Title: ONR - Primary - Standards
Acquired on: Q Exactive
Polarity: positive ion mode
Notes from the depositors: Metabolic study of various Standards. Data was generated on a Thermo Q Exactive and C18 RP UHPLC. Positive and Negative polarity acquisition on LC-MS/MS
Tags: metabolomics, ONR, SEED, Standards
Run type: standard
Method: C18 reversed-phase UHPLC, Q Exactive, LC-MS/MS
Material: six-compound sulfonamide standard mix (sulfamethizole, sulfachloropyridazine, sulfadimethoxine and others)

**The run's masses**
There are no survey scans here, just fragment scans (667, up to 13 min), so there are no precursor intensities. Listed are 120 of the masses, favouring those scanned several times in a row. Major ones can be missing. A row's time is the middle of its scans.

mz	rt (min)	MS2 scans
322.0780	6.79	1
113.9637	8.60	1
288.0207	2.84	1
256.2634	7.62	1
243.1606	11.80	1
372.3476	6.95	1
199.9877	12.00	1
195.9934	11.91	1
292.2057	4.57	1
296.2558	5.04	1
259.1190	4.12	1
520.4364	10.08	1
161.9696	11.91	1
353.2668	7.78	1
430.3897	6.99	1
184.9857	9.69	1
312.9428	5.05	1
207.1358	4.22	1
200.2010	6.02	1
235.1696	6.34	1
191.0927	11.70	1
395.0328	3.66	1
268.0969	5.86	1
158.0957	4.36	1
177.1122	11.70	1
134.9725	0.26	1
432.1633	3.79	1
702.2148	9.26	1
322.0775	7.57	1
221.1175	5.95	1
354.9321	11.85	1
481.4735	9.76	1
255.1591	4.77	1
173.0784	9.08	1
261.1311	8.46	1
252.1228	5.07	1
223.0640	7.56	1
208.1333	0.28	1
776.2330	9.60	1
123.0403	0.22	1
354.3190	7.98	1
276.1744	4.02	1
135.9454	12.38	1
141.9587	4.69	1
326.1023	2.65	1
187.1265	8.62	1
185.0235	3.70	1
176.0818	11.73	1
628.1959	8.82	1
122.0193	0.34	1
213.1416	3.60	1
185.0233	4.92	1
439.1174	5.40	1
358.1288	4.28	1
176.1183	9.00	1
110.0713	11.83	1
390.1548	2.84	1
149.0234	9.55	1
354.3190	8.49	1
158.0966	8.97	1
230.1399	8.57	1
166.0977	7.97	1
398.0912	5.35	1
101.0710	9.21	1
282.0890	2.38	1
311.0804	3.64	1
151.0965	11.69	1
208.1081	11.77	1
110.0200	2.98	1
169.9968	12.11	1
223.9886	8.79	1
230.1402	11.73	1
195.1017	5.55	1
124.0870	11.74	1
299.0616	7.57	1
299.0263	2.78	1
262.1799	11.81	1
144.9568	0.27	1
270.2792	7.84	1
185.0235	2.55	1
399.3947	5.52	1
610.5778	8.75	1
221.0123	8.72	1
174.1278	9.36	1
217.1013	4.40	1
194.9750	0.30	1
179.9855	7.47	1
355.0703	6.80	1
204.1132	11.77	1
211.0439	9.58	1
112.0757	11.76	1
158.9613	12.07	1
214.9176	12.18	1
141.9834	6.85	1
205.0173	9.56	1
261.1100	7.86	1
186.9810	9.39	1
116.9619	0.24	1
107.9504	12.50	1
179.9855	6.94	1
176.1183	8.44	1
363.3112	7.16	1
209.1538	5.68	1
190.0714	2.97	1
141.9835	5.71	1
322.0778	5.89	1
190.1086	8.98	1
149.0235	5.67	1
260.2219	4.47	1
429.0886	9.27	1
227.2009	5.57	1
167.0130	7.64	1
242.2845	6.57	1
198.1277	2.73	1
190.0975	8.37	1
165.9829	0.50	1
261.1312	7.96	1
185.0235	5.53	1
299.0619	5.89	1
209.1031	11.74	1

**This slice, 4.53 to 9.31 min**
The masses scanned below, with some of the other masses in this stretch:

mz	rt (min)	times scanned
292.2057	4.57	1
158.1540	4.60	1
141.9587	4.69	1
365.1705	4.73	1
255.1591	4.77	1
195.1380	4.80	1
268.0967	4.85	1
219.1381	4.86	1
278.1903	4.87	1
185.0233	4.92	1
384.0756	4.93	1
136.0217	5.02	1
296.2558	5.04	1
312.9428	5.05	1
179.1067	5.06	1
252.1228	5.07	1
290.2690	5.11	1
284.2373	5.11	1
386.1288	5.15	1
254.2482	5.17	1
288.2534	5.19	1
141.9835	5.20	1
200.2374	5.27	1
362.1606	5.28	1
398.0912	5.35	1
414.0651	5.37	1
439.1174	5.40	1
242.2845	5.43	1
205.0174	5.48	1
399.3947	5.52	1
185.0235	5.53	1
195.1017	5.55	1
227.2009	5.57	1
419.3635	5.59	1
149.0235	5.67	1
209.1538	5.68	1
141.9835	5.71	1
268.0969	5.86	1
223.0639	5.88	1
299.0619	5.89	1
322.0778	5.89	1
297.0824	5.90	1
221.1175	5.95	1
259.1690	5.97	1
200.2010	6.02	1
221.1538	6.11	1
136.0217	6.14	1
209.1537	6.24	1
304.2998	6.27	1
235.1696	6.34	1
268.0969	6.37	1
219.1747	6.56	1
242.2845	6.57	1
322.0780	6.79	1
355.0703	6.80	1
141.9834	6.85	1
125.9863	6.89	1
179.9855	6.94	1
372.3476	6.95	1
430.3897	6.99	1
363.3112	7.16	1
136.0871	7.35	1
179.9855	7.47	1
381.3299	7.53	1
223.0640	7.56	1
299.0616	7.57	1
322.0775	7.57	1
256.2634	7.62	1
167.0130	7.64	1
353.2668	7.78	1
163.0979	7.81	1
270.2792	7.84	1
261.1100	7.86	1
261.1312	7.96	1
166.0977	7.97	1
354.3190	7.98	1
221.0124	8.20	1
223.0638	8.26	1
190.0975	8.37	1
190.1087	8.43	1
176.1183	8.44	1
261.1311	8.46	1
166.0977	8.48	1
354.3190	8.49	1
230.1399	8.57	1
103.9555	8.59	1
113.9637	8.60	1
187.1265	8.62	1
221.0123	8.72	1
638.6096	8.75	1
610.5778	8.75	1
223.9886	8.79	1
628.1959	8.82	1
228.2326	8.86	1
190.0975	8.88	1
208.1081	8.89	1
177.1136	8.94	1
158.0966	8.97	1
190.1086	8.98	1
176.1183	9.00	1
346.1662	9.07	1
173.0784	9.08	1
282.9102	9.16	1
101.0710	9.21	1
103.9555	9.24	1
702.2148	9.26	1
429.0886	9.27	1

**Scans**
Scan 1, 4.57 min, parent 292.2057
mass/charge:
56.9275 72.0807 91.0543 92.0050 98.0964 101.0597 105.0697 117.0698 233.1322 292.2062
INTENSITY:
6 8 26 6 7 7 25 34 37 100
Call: C21H26N+; most likely C21H25N as [M+H]+. No structure assigned. (p = 0.94). Likely class: Dibenzocycloheptenes.
Fragment ions: 72.0807: C4H10N+ | 91.0543: C7H7+ | 98.0964: C6H12N+ | 105.0697: C8H9+ | 117.0698: C9H9+ | 233.1322: C18H17+ (loss of C3H9N) | 292.2062: C21H26N+ (precursor)
Structure candidates, most likely first: 44% CCN(C)CCC=C1c2ccccc2CCc2ccccc21 as [M+H]+ | 17% CC(C)NCCC=C1c2ccccc2CCc2ccccc21 as [M+H]+ | 6% C[N+](C)(C)CCC=C1c2ccccc2CCc2ccccc21 as [M]+ | 33% other

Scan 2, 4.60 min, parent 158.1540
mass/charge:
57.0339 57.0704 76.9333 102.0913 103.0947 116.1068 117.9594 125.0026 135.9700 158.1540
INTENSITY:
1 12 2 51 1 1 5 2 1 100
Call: C9H20NO+; most likely C9H19NO as [M+H]+. No structure assigned. (p = 0.97).
Fragment ions: 57.0704: C4H9+ | 102.0913: C5H12NO+ (loss of C4H8) | 158.1540: C9H20NO+ (precursor)

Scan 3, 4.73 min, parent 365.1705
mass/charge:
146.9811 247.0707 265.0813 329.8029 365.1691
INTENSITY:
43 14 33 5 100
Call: C14H31NaO7P+; most likely C14H31O7P as [M+Na]+. No structure assigned. (p = 0.84).
Fragment ions: 146.9811: C2H5NaO4P+ | 247.0707: C8H17NaO5P+ | 265.0813: C8H19NaO6P+ | 365.1691: C14H31NaO7P+ (precursor)
Structure candidates for C14H31O7P [M+Na]+, most likely first: 45% bis(2-butoxyethyl) 2-hydroxyethyl phosphate, CCCCOCCOP(=O)(OCCO)OCCOCCCC | 55% other

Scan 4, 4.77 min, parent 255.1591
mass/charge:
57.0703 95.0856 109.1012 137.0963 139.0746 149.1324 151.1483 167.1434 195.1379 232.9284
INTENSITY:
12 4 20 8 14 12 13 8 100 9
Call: C14H23O4+; most likely C14H22O4 as [M+H]+. No structure assigned. (p = 0.90).
Fragment ions: 57.0703: C4H9+ | 95.0856: C7H11+ | 109.1012: C8H13+ | 137.0963: C9H13O+ | 139.0746: C8H11O2+ | 149.1324: C11H17+ | 151.1483: C11H19+ | 167.1434: C11H19O+ (loss of C3H4O3) | 195.1379: C12H19O2+ (loss of C2H4O2)

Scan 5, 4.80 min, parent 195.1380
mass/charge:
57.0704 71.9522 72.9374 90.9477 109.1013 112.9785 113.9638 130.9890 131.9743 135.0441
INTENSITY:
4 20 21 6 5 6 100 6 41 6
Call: C12H19O2+; most likely C12H18O2 as [M+H]+. No structure assigned. Much of the strong signal is not assigned to this ion.

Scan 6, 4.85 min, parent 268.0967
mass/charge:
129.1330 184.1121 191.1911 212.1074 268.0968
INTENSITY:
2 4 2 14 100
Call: The ion is C16H14NO3+. (p = 0.92).
Fragment ions: 184.1121: C13H14N+ (loss of C3O3) | 212.1074: C14H14NO+ (loss of C2O2) | 268.0968: C16H14NO3+ (precursor)

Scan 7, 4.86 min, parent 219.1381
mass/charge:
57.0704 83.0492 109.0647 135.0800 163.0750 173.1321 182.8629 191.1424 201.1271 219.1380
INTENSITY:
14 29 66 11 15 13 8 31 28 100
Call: The ion is C14H19O2+. (p = 1.00).
Fragment ions: 57.0704: C4H9+ | 83.0492: C5H7O+ | 109.0647: C7H9O+ | 135.0800: C9H11O+ (loss of C5H8O) | 163.0750: C10H11O2+ (loss of C4H8) | 173.1321: C13H17+ (loss of CH2O2) | 191.1424: C13H19O+ (loss of CO) | 201.1271: C14H17O+ (loss of H2O) | 219.1380: C14H19O2+ (precursor)

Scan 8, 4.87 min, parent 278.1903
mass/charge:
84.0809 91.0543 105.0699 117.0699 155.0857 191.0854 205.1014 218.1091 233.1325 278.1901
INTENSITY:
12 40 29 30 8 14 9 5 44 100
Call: [M+H]+, C20H23N, CN(C)CCC=C1c2ccccc2CCc2ccccc21, Amitriptyline [level 2].
Fragment ions: 84.0809: C5H10N+ | 91.0543: C7H7+ benzyl/tropylium | 105.0699: C8H9+ | 117.0699: C9H9+ | 155.0857: C12H11+ | 191.0854: C15H11+ (loss of C5H13N) | 205.1014: C16H13+ (piece *C=C1c2ccccc2CCc2ccccc21) | 218.1091: C17H14+• | 233.1325: C18H17+ (loss of C2H7N) | 278.1901: C20H24N+ (precursor)

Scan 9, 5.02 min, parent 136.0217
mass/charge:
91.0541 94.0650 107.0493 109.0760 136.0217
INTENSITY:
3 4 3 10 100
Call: Best ion formula, uncertain: C7H6NS+.

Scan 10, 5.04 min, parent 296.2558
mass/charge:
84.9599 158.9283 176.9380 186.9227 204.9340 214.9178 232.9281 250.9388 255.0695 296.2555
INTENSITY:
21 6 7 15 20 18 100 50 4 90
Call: Likely inorganic or metal-containing ion. (p = 0.80)

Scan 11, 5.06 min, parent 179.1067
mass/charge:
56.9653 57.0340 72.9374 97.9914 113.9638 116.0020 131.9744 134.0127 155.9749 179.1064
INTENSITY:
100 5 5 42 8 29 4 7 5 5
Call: Best ion formula, uncertain: C11H15O2+. The call may need more than this one scan. Much of the strong signal is not assigned to this ion.

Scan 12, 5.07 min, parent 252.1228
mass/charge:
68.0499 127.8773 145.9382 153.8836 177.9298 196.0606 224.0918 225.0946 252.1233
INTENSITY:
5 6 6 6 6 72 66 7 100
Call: Likely CCOC(=O)c1cc(C(=O)OCC)c(C)nc1C (C13H17NO4, [M+H]+). (p = 0.72).
Fragment ions: 68.0499: C4H6N+ | 196.0606: C9H10NO4+ (loss of C4H8) | 224.0918: C11H14NO4+ (loss of C2H4) | 252.1233: C13H18NO4+ (precursor)
Structure candidates for C13H17NO4 [M+H]+, most likely first: 72% CCOC(=O)c1cc(C(=O)OCC)c(C)nc1C | 28% other

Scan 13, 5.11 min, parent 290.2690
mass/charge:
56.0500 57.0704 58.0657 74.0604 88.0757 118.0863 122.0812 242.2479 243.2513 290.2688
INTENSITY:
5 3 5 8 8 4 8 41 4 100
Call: C16H36NO3+; most likely C16H35NO3 as [M+H]+. No structure assigned. (p = 0.90). Likely class: Organonitrogen compounds.
Fragment ions: 56.0500: C3H6N+ | 57.0704: C4H9+ | 58.0657: C3H8N+ | 74.0604: C3H8NO+ | 88.0757: C4H10NO+ | 118.0863: C5H12NO2+ | 122.0812: C4H12NO3+ | 242.2479: C15H32NO+ (loss of CH4O2) | 290.2688: C16H36NO3+ (precursor)
Structure candidates for C16H35NO3 [M+H]+, most likely first: 49% N,N-bis(2-hydroxyethyl)dodecan-1-amine oxide, CCCCCCCCCCCC[N+]([O-])(CCO)CCO | 51% other

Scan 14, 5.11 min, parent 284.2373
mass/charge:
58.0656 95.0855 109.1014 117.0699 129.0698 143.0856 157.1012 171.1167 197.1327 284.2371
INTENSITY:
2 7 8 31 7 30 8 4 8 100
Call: The ion is C20H30N+. (p = 1.00).
Fragment ions: 58.0656: C3H8N+ | 95.0855: C7H11+ | 109.1014: C8H13+ | 117.0699: C9H9+ | 129.0698: C10H9+ | 143.0856: C11H11+ | 157.1012: C12H13+ | 171.1167: C13H15+ | 197.1327: C15H17+ (loss of C5H13N) | 284.2371: C20H30N+ (precursor)

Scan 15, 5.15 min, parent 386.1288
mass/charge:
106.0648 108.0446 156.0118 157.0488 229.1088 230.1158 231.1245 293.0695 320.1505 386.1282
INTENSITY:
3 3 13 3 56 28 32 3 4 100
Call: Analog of Sulfapyrazole (Cc1cc(NS(=O)(=O)c2ccc(N)cc2)n(-c2ccccc2)n1); mass difference +57.0215, +C2H3NO. (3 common, 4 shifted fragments) Ion C18H20N5O3S+, neutral C18H19N5O3S. The formula is firmer than the structure.
Fragment ions: 106.0648: C7H8N+ | 108.0446: C6H6NO+ | 156.0118: C6H6NO2S+ | 229.1088: C12H13N4O+ | 230.1158: C12H14N4O+• | 231.1245: C12H15N4O+ | 293.0695: C12H13N4O3S+ (loss of C6H7N) | 386.1282: C18H20N5O3S+ (precursor)

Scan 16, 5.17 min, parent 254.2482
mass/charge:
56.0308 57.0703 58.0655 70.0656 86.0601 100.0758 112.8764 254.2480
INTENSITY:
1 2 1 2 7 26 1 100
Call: The ion is C16H32NO+. (p = 0.99).
Fragment ions: 57.0703: C4H9+ | 58.0655: C3H8N+ | 70.0656: C4H8N+ | 86.0601: C4H8NO+ | 100.0758: C5H10NO+ | 254.2480: C16H32NO+ (precursor)

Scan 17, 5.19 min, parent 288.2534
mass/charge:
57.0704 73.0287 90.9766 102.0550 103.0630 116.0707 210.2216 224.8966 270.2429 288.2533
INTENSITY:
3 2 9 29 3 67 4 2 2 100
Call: Likely 2-(dodecylamino)-3-hydroxybutanoic acid, CCCCCCCCCCCCNC(C(=O)O)C(C)O or a close isomer (C16H33NO3, [M+H]+). (p = 0.80). Likely class: Carboxylic acids and derivatives.
Fragment ions: 57.0704: C4H9+ | 102.0550: C4H8NO2+ | 116.0707: C5H10NO2+ | 210.2216: C14H28N+ (loss of C2H6O3) | 288.2533: C16H34NO3+ (precursor)
Structure candidates for C16H33NO3 [M+H]+, most likely first: 35% 2-(dodecylamino)-3-hydroxybutanoic acid, CCCCCCCCCCCCNC(C(=O)O)C(C)O | 6% 3-[2-hydroxydodecyl(methyl)amino]propanoic acid, CCCCCCCCCCC(O)CN(C)CCC(=O)O | 59% other

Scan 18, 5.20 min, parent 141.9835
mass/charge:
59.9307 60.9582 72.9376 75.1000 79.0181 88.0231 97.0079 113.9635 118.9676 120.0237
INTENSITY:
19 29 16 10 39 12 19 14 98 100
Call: No formula scored well. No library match.

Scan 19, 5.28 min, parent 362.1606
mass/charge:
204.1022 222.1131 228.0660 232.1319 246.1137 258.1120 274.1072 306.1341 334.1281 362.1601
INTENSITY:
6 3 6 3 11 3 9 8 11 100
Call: Best ion formula, uncertain: C19H24NO6+. (p = 0.78).
Fragment ions: 204.1022: C12H14NO2+ | 222.1131: C12H16NO3+ | 228.0660: C13H10NO3+ | 246.1137: C14H16NO3+ | 258.1120: C15H16NO3+ | 274.1072: C15H16NO4+ (loss of C4H8O2) | 306.1341: C16H20NO5+ (loss of C3H4O) | 334.1281: C17H20NO6+ (loss of C2H4) | 362.1601: C19H24NO6+ (precursor)

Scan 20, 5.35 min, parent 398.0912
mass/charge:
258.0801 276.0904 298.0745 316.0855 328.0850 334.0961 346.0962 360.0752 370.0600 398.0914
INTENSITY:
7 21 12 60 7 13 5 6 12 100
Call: Mass differences fit C2H4 to 370.0600. Formula candidates: C17H20NO8S+, score 0.88. Assuming C17H20NO8S+: peaks explained: 370.0600 C15H16NO8S+, 360.0752 C14H18NO8S+, 328.0850 C14H18NO6S+, 316.0855 C13H18NO6S+, 298.0745 C13H16NO5S+, 258.0801 C11H16NO4S+. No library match.

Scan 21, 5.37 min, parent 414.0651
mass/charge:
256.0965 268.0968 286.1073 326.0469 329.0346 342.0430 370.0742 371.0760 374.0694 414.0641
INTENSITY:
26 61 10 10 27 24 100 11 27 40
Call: Mass differences fit CO2 to 370.0742. Formula candidates: C20H16NO7S+, score 0.80. Assuming C20H16NO7S+: assigned ions: 370.0742 C19H16NO5S+, 342.0430 C17H12NO5S+, 326.0469 C17H12NO4S+, 268.0968 C16H14NO3+. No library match.

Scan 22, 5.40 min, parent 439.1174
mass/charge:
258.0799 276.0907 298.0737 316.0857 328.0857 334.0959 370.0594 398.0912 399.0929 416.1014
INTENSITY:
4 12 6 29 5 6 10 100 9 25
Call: Formula candidates: C19H23N2O8S+, score 0.45. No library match.

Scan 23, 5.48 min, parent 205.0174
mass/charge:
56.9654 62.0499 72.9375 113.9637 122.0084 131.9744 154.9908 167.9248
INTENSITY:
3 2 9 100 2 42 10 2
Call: Likely inorganic or metal-containing ion. (p = 0.80)

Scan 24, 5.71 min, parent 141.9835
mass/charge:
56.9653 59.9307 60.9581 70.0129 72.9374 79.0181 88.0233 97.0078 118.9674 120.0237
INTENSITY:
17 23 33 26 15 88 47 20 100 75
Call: No formula scored well. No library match.

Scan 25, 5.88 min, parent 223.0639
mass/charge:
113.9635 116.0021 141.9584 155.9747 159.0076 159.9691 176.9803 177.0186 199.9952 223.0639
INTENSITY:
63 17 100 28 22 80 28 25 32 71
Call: Likely inorganic or metal-containing ion. This scan alone may not settle the call. (p = 0.78)

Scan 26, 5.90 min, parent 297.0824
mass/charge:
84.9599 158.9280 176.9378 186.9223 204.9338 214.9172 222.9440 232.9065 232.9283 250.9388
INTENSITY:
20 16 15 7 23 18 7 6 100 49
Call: Likely iron adduct ion: FeC10H25O4S+. (p = 0.56)

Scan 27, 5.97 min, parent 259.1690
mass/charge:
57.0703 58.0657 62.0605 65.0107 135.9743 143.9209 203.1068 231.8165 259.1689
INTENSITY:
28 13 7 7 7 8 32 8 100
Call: Best ion formula, uncertain: C17H23O2+. This scan alone may not settle the call. (p = 0.79).
Fragment ions: 57.0703: C4H9+ | 203.1068: C13H15O2+ (loss of C4H8) | 259.1689: C17H23O2+ (precursor)

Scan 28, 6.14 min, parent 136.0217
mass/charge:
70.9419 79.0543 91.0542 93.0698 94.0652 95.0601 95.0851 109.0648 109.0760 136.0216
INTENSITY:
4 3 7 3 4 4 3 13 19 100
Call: Likely inorganic or metal-containing ion. This scan alone may not settle the call. (p = 0.78)

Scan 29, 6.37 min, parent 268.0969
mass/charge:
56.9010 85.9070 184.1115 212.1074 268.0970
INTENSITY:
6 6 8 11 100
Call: The ion is C16H14NO3+. (p = 0.94).
Fragment ions: 184.1115: C13H14N+ (loss of C3O3) | 212.1074: C14H14NO+ (loss of C2O2) | 268.0970: C16H14NO3+ (precursor)

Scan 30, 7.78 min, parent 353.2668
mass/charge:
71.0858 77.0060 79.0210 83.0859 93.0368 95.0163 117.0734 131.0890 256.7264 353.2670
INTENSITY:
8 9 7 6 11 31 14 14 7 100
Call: No formula scored well. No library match.

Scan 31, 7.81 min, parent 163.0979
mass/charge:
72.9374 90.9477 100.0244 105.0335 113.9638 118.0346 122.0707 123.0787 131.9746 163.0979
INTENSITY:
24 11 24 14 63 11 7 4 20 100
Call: Best ion formula, uncertain: C8H11N4+. The call may need more than this one scan. Much of the strong signal is not assigned to this ion.

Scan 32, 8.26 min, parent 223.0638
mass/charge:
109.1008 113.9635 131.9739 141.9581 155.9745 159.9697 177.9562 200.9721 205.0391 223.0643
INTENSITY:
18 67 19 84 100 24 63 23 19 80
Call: Likely inorganic or metal-containing ion. (p = 0.80)

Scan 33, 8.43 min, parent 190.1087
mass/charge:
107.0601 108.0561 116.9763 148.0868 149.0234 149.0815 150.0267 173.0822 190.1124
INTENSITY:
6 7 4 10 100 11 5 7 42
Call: Best ion formula, uncertain: C9H12N5+. This scan alone may not settle the call.

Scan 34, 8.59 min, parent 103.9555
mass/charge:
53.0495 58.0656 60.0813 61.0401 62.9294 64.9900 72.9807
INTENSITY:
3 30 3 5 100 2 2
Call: Likely inorganic or metal-containing ion. This scan alone may not settle the call. (p = 0.78)

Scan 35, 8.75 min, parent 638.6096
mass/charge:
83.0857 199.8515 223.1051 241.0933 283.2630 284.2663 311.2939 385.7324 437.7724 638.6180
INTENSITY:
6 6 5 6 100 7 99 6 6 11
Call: Best ion formula, uncertain: C40H80NO4+. This scan alone may not settle the call. (p = 0.83).
Fragment ions: 83.0857: C6H11+ | 283.2630: C18H35O2+ | 311.2939: C20H39O2+

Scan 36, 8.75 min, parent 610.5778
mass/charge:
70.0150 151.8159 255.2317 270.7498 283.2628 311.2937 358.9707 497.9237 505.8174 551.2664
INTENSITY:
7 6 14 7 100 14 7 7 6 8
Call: The ion is C38H76NO4+. This scan alone may not settle the call. (p = 0.93).
Fragment ions: 255.2317: C16H31O2+ | 283.2628: C18H35O2+ | 311.2937: C20H39O2+
Structure candidates for C38H76NO4 [M]+, most likely first: 34% bis(2-hexadecanoyloxyethyl)-dimethylazanium, CCCCCCCCCCCCCCCC(=O)OCC[N+](C)(C)CCOC(=O)CCCCCCCCCCCCCCC | 66% other

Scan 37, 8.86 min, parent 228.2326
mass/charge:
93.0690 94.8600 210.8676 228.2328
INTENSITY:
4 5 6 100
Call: Best ion formula, uncertain: C14H30NO+.

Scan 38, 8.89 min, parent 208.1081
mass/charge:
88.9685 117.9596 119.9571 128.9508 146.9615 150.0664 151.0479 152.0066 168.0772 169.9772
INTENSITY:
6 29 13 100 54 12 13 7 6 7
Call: Best ion formula, uncertain: C10H14N3O2+. Another ion of the same compound would help confirm this. Much of the strong signal is not assigned to this ion.

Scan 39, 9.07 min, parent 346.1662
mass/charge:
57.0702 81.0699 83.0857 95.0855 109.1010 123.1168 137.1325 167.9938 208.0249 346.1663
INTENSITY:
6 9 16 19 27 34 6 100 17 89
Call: Best ion formula, uncertain: C19H24NO5+. The call may need more than this one scan. (p = 0.53).
Fragment ions: 57.0702: C4H9+ | 81.0699: C6H9+ | 83.0857: C6H11+ | 95.0855: C7H11+ | 109.1010: C8H13+ | 123.1168: C9H15+ | 137.1325: C10H17+ | 208.0249: C9H6NO5+ | 346.1663: C19H24NO5+ (precursor)
Structure candidates for C19H20O5 [M+NH4]+, most likely first: 17% 2-(2-benzoyloxyethoxy)ethyl 4-methylbenzoate, Cc1ccc(C(=O)OCCOCCOC(=O)c2ccccc2)cc1 | 83% other

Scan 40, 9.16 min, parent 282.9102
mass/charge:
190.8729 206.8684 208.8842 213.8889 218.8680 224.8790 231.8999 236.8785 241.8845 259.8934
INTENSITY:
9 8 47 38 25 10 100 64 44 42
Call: Likely inorganic or metal-containing ion. (p = 0.80)

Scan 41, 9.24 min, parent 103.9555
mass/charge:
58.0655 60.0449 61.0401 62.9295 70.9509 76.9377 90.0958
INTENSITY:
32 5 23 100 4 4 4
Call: No formula scored well. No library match.

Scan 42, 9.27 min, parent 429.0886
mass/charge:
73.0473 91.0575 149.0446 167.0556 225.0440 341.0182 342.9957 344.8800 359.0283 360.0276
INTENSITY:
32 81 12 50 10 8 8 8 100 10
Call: Likely siloxane background ion. (p = 0.95)

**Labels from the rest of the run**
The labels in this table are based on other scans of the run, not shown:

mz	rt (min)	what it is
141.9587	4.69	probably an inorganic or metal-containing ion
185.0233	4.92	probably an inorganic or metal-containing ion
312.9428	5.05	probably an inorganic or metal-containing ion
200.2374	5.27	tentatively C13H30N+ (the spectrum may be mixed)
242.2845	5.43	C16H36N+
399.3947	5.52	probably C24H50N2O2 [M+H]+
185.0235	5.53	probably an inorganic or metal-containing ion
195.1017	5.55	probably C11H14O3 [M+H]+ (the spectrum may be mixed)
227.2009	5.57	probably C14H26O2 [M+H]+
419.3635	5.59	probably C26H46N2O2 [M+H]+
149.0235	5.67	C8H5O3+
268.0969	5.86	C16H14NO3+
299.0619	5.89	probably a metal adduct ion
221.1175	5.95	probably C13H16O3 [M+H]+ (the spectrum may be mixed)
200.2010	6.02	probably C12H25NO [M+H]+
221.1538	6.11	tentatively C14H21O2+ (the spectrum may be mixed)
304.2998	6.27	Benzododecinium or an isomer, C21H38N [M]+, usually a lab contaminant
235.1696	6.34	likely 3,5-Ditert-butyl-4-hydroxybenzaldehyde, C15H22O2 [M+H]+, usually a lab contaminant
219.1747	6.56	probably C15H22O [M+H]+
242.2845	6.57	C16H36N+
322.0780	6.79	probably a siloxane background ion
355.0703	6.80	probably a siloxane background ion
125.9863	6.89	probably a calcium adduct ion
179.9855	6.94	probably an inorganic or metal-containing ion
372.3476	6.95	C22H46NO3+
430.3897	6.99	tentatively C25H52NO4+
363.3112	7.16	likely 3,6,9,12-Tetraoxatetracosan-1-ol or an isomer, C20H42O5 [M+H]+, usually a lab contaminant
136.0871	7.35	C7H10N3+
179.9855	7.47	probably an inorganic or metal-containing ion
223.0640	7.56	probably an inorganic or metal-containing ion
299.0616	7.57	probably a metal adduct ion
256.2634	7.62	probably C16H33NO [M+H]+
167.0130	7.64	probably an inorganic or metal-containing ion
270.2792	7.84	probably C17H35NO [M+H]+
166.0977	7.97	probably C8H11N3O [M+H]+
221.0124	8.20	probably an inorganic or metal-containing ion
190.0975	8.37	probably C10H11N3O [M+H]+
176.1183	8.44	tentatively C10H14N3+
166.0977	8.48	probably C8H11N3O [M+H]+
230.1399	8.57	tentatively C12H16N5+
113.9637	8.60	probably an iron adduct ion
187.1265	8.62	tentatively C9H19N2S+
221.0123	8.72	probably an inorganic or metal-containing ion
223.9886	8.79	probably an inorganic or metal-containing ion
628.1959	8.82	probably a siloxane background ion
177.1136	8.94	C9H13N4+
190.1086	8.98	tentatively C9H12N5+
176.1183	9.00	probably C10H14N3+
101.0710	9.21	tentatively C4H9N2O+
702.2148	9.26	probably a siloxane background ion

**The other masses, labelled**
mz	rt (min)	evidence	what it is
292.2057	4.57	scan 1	probably C21H25N [M+H]+
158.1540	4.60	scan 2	probably C9H19NO [M+H]+
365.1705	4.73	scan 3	probably C14H31O7P [M+Na]+
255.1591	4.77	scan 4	probably C14H22O4 [M+H]+
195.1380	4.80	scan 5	probably C12H18O2 [M+H]+ (the spectrum may be mixed)
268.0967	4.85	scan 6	C16H14NO3+
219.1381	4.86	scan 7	C14H19O2+
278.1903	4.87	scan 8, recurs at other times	putatively Amitriptyline, C20H23N [M+H]+ (perhaps background, or a peak's tail)
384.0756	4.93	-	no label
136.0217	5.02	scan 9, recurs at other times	tentatively C7H6NS+ (perhaps background, or a peak's tail)
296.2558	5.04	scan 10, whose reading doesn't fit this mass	no label
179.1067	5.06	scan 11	tentatively C11H15O2+ (the spectrum may be mixed)
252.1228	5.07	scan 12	likely CCOC(=O)c1cc(C(=O)OCC)c(C)nc1C, C13H17NO4 [M+H]+
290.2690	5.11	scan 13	probably C16H35NO3 [M+H]+
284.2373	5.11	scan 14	C20H30N+
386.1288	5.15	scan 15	C18H20N5O3S+
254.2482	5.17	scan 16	C16H32NO+
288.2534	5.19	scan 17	likely 2-(dodecylamino)-3-hydroxybutanoic acid or an isomer, C16H33NO3 [M+H]+
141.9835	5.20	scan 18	no label
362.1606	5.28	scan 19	tentatively C19H24NO6+
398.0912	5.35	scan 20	no label
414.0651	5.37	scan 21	no label
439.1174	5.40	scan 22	no label
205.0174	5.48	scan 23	probably an inorganic or metal-containing ion
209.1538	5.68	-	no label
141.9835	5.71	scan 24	no label
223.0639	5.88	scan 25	probably an inorganic or metal-containing ion
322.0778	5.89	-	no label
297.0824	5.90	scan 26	probably an iron adduct ion
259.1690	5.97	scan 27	tentatively C17H23O2+
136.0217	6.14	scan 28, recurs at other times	probably an inorganic or metal-containing ion (perhaps background, or a peak's tail)
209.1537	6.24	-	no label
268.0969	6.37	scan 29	C16H14NO3+
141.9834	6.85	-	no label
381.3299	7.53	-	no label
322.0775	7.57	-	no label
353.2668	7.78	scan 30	no label
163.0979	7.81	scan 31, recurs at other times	tentatively C8H11N4+ (the spectrum may be mixed) (perhaps background, or a peak's tail)
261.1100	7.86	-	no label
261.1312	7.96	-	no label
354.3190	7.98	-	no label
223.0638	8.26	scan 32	probably an inorganic or metal-containing ion
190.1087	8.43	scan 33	tentatively C9H12N5+
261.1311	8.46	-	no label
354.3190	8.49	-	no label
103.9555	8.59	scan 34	probably an inorganic or metal-containing ion
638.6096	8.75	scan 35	tentatively C40H80NO4+
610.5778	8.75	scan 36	probably C38H76NO4+
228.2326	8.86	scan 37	tentatively C14H30NO+
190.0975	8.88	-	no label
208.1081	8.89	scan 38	tentatively C10H14N3O2+ (the spectrum may be mixed)
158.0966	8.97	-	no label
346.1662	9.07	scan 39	tentatively C19H24NO5+
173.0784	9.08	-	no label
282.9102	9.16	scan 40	probably an inorganic or metal-containing ion
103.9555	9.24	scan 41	no label
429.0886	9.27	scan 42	probably a siloxane background ion